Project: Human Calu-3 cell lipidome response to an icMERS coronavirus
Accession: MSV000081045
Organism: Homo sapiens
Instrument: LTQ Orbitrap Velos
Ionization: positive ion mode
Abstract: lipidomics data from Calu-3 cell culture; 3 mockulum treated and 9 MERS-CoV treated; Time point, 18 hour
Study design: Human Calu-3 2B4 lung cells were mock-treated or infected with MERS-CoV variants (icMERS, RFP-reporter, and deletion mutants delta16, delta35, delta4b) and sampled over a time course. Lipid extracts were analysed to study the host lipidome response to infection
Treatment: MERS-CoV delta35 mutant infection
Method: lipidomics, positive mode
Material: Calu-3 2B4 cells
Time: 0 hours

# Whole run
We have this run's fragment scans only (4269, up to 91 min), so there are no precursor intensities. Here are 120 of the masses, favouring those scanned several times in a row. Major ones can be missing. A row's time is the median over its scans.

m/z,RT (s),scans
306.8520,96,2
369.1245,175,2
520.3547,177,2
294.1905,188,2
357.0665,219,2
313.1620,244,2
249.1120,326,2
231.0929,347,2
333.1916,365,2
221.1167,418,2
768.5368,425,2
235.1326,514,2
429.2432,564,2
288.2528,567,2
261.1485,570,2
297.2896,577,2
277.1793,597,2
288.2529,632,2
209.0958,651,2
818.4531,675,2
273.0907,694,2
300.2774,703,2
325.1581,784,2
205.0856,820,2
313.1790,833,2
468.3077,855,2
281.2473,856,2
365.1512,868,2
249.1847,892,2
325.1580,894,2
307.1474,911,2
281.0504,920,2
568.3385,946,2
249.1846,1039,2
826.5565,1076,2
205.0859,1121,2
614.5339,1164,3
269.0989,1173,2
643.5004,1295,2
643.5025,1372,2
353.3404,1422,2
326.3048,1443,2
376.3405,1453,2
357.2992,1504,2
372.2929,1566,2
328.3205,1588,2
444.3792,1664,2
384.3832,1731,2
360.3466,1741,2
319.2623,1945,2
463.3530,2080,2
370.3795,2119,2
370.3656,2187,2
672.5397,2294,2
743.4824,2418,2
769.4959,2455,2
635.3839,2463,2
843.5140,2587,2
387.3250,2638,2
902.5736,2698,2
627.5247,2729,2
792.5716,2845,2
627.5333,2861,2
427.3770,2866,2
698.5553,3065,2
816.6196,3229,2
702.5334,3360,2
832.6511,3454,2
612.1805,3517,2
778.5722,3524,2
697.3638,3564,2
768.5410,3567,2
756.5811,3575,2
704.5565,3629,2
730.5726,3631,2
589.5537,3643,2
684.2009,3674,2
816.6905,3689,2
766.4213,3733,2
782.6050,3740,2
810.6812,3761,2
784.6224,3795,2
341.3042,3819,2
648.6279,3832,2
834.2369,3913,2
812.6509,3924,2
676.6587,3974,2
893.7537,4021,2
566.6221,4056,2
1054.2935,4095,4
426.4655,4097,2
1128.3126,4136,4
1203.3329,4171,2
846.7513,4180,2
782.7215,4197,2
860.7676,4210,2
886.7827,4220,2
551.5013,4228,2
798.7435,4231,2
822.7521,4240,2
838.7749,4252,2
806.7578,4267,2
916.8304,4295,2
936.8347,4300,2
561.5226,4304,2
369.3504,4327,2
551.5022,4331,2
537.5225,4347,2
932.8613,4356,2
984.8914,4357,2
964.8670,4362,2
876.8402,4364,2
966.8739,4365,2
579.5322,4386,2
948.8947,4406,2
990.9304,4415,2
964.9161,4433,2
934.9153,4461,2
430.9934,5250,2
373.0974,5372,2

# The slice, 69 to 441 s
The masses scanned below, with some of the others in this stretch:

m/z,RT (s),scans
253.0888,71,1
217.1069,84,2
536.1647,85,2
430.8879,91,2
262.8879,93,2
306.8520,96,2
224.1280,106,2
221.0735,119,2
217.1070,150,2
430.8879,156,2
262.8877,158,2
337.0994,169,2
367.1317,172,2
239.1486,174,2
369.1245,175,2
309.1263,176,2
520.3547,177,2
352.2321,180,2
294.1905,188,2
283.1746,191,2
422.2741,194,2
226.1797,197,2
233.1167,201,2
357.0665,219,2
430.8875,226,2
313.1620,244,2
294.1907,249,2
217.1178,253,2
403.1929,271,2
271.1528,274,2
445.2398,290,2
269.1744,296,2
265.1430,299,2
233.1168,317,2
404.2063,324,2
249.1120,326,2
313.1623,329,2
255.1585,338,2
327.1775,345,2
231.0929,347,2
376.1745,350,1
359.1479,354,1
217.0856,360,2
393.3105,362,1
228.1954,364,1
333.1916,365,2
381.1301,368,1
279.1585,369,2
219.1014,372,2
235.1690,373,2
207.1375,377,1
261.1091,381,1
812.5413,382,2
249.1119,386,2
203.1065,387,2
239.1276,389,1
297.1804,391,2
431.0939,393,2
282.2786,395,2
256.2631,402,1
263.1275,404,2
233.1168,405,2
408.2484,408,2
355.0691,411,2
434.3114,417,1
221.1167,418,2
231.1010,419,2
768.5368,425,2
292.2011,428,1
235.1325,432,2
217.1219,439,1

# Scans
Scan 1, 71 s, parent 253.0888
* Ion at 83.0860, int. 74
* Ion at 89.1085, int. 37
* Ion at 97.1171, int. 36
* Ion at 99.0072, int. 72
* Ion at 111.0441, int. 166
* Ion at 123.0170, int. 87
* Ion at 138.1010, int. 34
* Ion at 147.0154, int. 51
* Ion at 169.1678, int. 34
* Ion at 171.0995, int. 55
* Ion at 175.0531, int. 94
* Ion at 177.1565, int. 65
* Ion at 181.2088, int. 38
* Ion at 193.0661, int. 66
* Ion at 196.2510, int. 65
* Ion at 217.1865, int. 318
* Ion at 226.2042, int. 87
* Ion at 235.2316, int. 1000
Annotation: Low-mass fragments fit 111.0441 C6H7O2+, 99.0072 C4H3O3+, 83.0860 C6H11+.

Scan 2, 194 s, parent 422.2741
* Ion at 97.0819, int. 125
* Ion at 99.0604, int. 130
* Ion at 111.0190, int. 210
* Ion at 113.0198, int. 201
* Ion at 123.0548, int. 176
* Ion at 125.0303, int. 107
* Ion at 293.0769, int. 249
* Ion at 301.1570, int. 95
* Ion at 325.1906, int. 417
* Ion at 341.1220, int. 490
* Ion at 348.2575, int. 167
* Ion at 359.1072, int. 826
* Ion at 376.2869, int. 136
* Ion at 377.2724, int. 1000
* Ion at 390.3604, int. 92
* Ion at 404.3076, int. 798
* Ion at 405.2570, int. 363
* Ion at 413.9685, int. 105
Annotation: Low-mass fragments fit 123.0548 C6H7N2O+, 111.0190 C4H3N2O2+.

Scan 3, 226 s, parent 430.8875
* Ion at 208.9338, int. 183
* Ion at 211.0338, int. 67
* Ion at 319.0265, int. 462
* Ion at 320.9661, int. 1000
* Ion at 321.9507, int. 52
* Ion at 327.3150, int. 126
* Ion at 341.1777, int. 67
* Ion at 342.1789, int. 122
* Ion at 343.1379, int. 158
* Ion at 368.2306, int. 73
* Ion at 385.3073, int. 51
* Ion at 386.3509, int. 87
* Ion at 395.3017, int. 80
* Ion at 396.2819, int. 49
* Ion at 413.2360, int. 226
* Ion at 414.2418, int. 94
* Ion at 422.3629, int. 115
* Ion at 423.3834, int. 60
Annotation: Likely inorganic or metal-containing ion. A better scan would help confirm this. Confidence 0.78.

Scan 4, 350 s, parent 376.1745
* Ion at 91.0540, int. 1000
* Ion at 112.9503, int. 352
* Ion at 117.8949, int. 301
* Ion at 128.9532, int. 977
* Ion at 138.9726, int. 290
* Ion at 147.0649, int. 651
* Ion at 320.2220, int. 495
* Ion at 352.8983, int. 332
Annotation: Tentative composition C20H26NO6+.

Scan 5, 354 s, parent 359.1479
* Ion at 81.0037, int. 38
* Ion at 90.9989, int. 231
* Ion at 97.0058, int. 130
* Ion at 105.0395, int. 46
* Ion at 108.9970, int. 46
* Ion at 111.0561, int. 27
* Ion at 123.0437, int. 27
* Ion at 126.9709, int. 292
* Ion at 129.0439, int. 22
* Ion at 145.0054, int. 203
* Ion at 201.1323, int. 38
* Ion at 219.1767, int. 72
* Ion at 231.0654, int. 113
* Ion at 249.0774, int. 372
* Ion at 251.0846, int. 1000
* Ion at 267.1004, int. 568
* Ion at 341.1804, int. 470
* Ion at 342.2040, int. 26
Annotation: Tentative composition C20H23O6+. A better scan would help confirm this. Much of the strong signal is not assigned to this ion.

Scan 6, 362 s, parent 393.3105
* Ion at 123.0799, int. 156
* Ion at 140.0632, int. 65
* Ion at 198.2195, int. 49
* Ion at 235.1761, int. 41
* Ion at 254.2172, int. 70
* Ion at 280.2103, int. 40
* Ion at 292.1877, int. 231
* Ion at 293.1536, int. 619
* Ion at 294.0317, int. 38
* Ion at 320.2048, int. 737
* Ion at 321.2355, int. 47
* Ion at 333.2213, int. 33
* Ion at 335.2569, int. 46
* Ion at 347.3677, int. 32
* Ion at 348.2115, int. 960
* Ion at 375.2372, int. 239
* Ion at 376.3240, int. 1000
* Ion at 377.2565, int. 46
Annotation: Tentative composition C23H41N2O3+. A better scan would help confirm this. Much of the strong signal is not assigned to this ion.

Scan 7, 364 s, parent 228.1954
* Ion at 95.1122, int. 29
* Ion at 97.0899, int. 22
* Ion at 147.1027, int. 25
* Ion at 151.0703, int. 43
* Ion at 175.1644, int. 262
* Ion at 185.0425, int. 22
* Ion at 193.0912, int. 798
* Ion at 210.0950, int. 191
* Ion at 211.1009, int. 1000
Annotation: Ion formula C13H26NO2+; adduct and structure open. A better scan would help confirm this. Much of the strong signal is not assigned to this ion.

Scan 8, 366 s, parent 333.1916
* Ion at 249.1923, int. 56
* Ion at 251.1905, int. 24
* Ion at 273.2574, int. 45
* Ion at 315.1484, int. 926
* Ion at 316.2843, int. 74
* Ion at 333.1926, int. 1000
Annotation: Ion formula C17H25N4O3+; adduct and structure open. A better scan would help confirm this.

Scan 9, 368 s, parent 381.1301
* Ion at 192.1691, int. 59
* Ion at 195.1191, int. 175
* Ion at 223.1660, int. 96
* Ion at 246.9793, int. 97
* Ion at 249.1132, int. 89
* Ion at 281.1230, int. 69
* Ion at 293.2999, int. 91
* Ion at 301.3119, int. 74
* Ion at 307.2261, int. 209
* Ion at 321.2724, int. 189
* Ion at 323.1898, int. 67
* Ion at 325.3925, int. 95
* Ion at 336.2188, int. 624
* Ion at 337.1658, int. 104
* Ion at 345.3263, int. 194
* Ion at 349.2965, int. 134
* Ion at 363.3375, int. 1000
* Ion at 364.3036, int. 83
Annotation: Tentative composition C20H22NaO6+.

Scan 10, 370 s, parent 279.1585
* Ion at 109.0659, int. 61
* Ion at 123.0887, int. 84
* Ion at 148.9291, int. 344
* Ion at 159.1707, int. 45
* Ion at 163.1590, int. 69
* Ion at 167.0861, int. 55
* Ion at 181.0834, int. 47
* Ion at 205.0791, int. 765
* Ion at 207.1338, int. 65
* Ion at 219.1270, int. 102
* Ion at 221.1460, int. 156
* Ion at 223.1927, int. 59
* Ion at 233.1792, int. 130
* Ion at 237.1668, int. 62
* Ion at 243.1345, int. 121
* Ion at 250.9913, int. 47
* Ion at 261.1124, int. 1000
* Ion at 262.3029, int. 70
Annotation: Ion formula C16H23O4+; adduct and structure open. A better scan would help confirm this. Much of the strong signal is not assigned to this ion.

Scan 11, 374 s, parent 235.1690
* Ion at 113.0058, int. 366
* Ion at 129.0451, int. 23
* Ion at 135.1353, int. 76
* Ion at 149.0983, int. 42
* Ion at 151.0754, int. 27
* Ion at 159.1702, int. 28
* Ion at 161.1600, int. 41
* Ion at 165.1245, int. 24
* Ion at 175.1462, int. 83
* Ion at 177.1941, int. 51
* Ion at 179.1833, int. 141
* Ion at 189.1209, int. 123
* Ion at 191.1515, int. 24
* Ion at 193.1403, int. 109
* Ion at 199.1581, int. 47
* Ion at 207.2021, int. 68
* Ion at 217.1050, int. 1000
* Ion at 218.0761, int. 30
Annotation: Tentative composition C15H23O2+. A better scan would help confirm this. Much of the strong signal is not assigned to this ion.

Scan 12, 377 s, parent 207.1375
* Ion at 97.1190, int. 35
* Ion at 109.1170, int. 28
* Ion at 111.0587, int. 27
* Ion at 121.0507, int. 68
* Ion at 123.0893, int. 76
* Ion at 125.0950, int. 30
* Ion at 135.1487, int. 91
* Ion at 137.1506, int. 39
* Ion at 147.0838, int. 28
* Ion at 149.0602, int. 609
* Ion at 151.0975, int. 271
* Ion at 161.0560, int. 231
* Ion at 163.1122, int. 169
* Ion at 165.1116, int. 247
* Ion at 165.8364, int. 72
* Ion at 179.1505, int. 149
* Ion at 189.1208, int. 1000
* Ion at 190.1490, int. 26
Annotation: Tentative composition C13H19O2+. Much of the strong signal is not assigned to this ion.

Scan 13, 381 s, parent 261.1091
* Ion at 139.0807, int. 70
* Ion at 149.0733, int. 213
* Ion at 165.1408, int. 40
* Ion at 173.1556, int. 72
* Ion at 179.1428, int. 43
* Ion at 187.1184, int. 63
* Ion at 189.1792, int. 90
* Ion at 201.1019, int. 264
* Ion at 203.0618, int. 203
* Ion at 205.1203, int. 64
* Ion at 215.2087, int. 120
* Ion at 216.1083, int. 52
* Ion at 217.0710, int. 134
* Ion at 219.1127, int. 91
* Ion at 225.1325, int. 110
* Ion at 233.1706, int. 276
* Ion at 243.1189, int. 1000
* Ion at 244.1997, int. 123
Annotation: Tentative composition C13H18NaO4+. A better scan would help confirm this.

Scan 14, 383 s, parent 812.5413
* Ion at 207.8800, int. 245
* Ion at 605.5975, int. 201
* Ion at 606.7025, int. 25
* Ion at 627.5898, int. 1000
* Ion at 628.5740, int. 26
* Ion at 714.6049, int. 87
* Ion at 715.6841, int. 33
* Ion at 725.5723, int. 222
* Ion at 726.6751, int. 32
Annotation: Tentative composition C44H79NO10P+. A better scan would help confirm this.

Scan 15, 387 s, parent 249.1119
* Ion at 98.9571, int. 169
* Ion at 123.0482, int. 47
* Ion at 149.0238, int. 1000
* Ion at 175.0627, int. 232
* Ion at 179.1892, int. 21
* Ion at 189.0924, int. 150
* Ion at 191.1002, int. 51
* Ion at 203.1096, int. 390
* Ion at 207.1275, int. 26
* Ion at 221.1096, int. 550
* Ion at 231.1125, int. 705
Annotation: Tentative composition C14H17O4+. Much of the strong signal is not assigned to this ion.

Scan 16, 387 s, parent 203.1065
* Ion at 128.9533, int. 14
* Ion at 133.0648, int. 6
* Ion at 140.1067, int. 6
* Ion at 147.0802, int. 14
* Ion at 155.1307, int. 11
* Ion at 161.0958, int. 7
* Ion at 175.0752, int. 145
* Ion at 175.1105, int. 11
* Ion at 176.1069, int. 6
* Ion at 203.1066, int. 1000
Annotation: Tentative composition C13H15O2+. Another ion of the same compound would help confirm this. Confidence 0.74.
Peak assignments:
133.0648 C9H9O+ (loss of C4H6O)
147.0802 C10H11O+ (loss of C3H4O)
161.0958 C11H13O+ (loss of C2H2O)
175.0752 C11H11O2+ (loss of C2H4)
175.1105 C12H15O+ (loss of CO)
203.1066 precursor

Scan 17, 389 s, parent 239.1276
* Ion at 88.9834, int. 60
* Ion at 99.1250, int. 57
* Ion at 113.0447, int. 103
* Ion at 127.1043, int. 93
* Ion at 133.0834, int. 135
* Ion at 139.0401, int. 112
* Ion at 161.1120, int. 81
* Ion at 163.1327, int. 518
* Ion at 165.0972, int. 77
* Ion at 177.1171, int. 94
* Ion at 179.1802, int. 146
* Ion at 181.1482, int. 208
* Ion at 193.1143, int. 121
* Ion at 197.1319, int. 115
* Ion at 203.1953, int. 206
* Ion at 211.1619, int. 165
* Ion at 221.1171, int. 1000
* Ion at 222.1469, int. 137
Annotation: Tentative composition C13H19O4+.

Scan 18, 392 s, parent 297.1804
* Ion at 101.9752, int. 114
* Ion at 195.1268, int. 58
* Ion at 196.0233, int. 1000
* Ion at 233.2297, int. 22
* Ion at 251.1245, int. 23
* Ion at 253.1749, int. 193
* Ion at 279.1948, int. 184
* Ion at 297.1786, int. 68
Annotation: Ion formula C15H25N2O4+; adduct and structure open. A better scan would help confirm this. Much of the strong signal is not assigned to this ion.

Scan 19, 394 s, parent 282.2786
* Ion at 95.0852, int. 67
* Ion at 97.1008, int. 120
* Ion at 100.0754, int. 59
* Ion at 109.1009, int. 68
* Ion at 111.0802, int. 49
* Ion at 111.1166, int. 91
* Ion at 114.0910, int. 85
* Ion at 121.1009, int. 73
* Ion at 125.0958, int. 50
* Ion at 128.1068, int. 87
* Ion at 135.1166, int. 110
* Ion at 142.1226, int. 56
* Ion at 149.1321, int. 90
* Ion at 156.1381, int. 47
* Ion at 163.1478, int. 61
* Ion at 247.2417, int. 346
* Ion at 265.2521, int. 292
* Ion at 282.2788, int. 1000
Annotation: Tentatively the lipid FA 18:1 amide (C18H35NO, [M+H]+). Confidence 0.61.
Peak assignments:
95.0852 C7H11+
97.1008 C7H13+
100.0754 C5H10NO+
109.1009 C8H13+
111.0802 C7H11O+
111.1166 C8H15+
114.0910 C6H12NO+
121.1009 C9H13+
125.0958 C8H13O+
128.1068 C7H14NO+
135.1166 C10H15+
142.1226 C8H16NO+
149.1321 C11H17+
156.1381 C9H18NO+
247.2417 C18H31+ (loss of H2O + NH3)
265.2521 C18H33O+ (loss of NH3)
282.2788 precursor

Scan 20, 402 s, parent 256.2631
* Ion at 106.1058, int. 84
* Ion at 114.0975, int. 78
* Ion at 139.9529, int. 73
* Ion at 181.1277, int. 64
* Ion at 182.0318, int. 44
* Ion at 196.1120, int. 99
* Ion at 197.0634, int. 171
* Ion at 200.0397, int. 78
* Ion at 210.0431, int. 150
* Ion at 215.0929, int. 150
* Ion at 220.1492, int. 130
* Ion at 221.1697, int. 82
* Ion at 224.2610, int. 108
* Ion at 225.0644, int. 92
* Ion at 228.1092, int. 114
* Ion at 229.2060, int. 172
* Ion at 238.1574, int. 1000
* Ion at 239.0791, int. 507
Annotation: Tentative composition C16H34NO+.

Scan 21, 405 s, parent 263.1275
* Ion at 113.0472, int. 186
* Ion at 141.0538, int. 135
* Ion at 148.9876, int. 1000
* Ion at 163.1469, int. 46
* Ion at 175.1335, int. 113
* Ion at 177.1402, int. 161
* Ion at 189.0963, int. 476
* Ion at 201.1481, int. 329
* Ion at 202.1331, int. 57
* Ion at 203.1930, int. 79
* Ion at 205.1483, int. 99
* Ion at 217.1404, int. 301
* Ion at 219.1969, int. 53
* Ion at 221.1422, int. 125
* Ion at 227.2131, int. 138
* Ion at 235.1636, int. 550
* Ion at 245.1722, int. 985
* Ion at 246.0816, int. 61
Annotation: Ion formula C15H19O4+; adduct and structure open. A better scan would help confirm this. Much of the strong signal is not assigned to this ion.

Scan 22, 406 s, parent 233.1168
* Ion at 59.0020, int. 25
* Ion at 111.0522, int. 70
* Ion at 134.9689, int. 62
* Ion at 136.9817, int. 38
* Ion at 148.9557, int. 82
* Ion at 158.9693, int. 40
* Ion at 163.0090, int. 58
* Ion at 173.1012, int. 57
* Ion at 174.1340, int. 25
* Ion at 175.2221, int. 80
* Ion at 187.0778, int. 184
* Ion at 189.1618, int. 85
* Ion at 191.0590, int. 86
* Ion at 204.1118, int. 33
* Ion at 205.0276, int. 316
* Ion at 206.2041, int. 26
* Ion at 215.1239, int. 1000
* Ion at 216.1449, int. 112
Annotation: Ion formula C14H17O3+; adduct and structure open. A better scan would help confirm this. Much of the strong signal is not assigned to this ion.

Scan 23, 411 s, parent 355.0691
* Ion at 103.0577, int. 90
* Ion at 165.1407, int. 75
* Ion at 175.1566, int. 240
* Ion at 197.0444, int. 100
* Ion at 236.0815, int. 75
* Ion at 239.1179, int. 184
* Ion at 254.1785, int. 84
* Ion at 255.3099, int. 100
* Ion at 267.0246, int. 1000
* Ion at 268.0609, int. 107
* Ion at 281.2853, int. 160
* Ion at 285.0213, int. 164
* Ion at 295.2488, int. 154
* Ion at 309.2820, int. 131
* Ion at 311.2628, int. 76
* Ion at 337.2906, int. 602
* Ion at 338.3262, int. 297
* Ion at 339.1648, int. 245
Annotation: Likely siloxane background ion. A better scan would help confirm this. Confidence 0.93.

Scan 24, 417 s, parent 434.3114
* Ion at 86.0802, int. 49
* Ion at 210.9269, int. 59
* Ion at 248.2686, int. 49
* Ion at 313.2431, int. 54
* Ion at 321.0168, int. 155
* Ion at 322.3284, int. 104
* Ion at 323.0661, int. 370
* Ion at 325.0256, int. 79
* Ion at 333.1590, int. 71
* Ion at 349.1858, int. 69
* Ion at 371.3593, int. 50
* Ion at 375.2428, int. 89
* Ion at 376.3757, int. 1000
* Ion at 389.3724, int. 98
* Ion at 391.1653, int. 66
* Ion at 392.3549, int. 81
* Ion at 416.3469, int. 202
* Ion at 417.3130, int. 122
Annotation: Tentative composition C23H40N5O3+. A better scan would help confirm this. Much of the strong signal is not assigned to this ion.

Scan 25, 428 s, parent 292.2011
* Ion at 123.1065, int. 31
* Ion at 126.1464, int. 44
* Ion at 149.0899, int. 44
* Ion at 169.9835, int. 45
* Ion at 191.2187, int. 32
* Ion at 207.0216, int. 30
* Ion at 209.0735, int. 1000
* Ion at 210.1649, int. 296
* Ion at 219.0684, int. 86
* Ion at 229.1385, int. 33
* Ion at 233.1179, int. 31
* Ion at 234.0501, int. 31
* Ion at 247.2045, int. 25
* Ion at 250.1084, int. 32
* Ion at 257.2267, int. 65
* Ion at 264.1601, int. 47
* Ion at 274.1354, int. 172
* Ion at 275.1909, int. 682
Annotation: Tentative composition C16H26N3O2+. A better scan would help confirm this.

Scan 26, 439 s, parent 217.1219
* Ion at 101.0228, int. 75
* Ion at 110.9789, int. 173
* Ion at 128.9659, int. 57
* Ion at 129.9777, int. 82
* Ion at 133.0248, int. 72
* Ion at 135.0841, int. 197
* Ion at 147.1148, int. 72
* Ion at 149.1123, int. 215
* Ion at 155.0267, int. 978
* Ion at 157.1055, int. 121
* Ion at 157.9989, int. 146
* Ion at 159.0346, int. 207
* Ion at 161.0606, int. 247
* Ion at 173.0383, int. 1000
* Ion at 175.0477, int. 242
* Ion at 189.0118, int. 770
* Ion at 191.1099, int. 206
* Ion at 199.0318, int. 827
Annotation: Tentative composition C14H17O2+. A better scan would help confirm this. Much of the strong signal is not assigned to this ion.

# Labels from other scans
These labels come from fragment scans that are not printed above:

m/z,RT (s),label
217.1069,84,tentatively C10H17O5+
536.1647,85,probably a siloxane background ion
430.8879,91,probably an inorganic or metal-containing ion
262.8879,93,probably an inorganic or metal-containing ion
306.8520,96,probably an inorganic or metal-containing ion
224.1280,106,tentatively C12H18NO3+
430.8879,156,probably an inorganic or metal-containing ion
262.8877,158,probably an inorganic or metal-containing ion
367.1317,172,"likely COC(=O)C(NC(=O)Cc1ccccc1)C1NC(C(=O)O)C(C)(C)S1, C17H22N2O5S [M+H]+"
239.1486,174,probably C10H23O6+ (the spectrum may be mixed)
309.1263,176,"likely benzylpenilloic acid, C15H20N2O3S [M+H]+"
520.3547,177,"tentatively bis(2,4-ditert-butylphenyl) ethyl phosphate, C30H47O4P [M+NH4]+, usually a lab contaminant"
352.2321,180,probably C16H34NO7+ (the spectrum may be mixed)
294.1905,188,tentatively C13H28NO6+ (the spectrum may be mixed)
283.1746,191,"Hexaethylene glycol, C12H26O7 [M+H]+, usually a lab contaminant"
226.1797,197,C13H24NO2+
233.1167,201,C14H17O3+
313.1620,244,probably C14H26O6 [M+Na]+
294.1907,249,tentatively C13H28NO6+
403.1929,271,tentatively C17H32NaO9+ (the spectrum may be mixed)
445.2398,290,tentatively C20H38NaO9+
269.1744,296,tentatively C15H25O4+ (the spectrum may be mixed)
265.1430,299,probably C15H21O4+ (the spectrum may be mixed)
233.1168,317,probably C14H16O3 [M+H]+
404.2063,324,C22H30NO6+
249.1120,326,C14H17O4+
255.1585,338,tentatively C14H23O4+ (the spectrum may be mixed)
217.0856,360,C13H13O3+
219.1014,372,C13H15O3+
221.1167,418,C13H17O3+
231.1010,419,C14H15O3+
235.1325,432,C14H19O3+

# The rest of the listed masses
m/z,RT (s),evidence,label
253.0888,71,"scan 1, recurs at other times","unknown (perhaps background, or a peak's tail)"
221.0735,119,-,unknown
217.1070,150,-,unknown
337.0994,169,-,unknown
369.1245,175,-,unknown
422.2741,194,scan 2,unknown
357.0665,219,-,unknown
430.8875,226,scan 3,probably an inorganic or metal-containing ion
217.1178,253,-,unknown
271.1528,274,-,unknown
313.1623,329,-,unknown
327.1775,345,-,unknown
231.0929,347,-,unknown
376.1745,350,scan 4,tentatively C20H26NO6+
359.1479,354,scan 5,tentatively C20H23O6+ (the spectrum may be mixed)
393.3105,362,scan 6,tentatively C23H41N2O3+ (the spectrum may be mixed)
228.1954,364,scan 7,probably C13H26NO2+ (the spectrum may be mixed)
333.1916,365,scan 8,probably C17H25N4O3+
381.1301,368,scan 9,tentatively C20H22NaO6+
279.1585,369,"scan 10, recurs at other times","probably C16H23O4+ (the spectrum may be mixed) (perhaps background, or a peak's tail)"
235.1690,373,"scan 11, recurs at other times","tentatively C15H23O2+ (the spectrum may be mixed) (perhaps background, or a peak's tail)"
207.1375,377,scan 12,tentatively C13H19O2+ (the spectrum may be mixed)
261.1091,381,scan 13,tentatively C13H18NaO4+
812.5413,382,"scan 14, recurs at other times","tentatively C44H79NO10P+ (perhaps background, or a peak's tail)"
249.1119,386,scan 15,tentatively C14H17O4+ (the spectrum may be mixed)
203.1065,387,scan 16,tentatively C13H15O2+
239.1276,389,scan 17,tentatively C13H19O4+
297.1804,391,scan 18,probably C15H25N2O4+ (the spectrum may be mixed)
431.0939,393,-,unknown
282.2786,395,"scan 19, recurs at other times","tentatively FA 18:1 amide, C18H35NO [M+H]+, usually a lab contaminant (perhaps background, or a peak's tail)"
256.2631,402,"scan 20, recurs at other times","tentatively C16H34NO+ (perhaps background, or a peak's tail)"
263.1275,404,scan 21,probably C15H19O4+ (the spectrum may be mixed)
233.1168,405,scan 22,probably C14H17O3+ (the spectrum may be mixed)
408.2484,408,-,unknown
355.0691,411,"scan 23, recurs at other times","probably a siloxane background ion (perhaps background, or a peak's tail)"
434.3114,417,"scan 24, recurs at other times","tentatively C23H40N5O3+ (the spectrum may be mixed) (perhaps background, or a peak's tail)"
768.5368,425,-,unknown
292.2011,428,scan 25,tentatively C16H26N3O2+
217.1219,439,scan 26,tentatively C14H17O2+ (the spectrum may be mixed)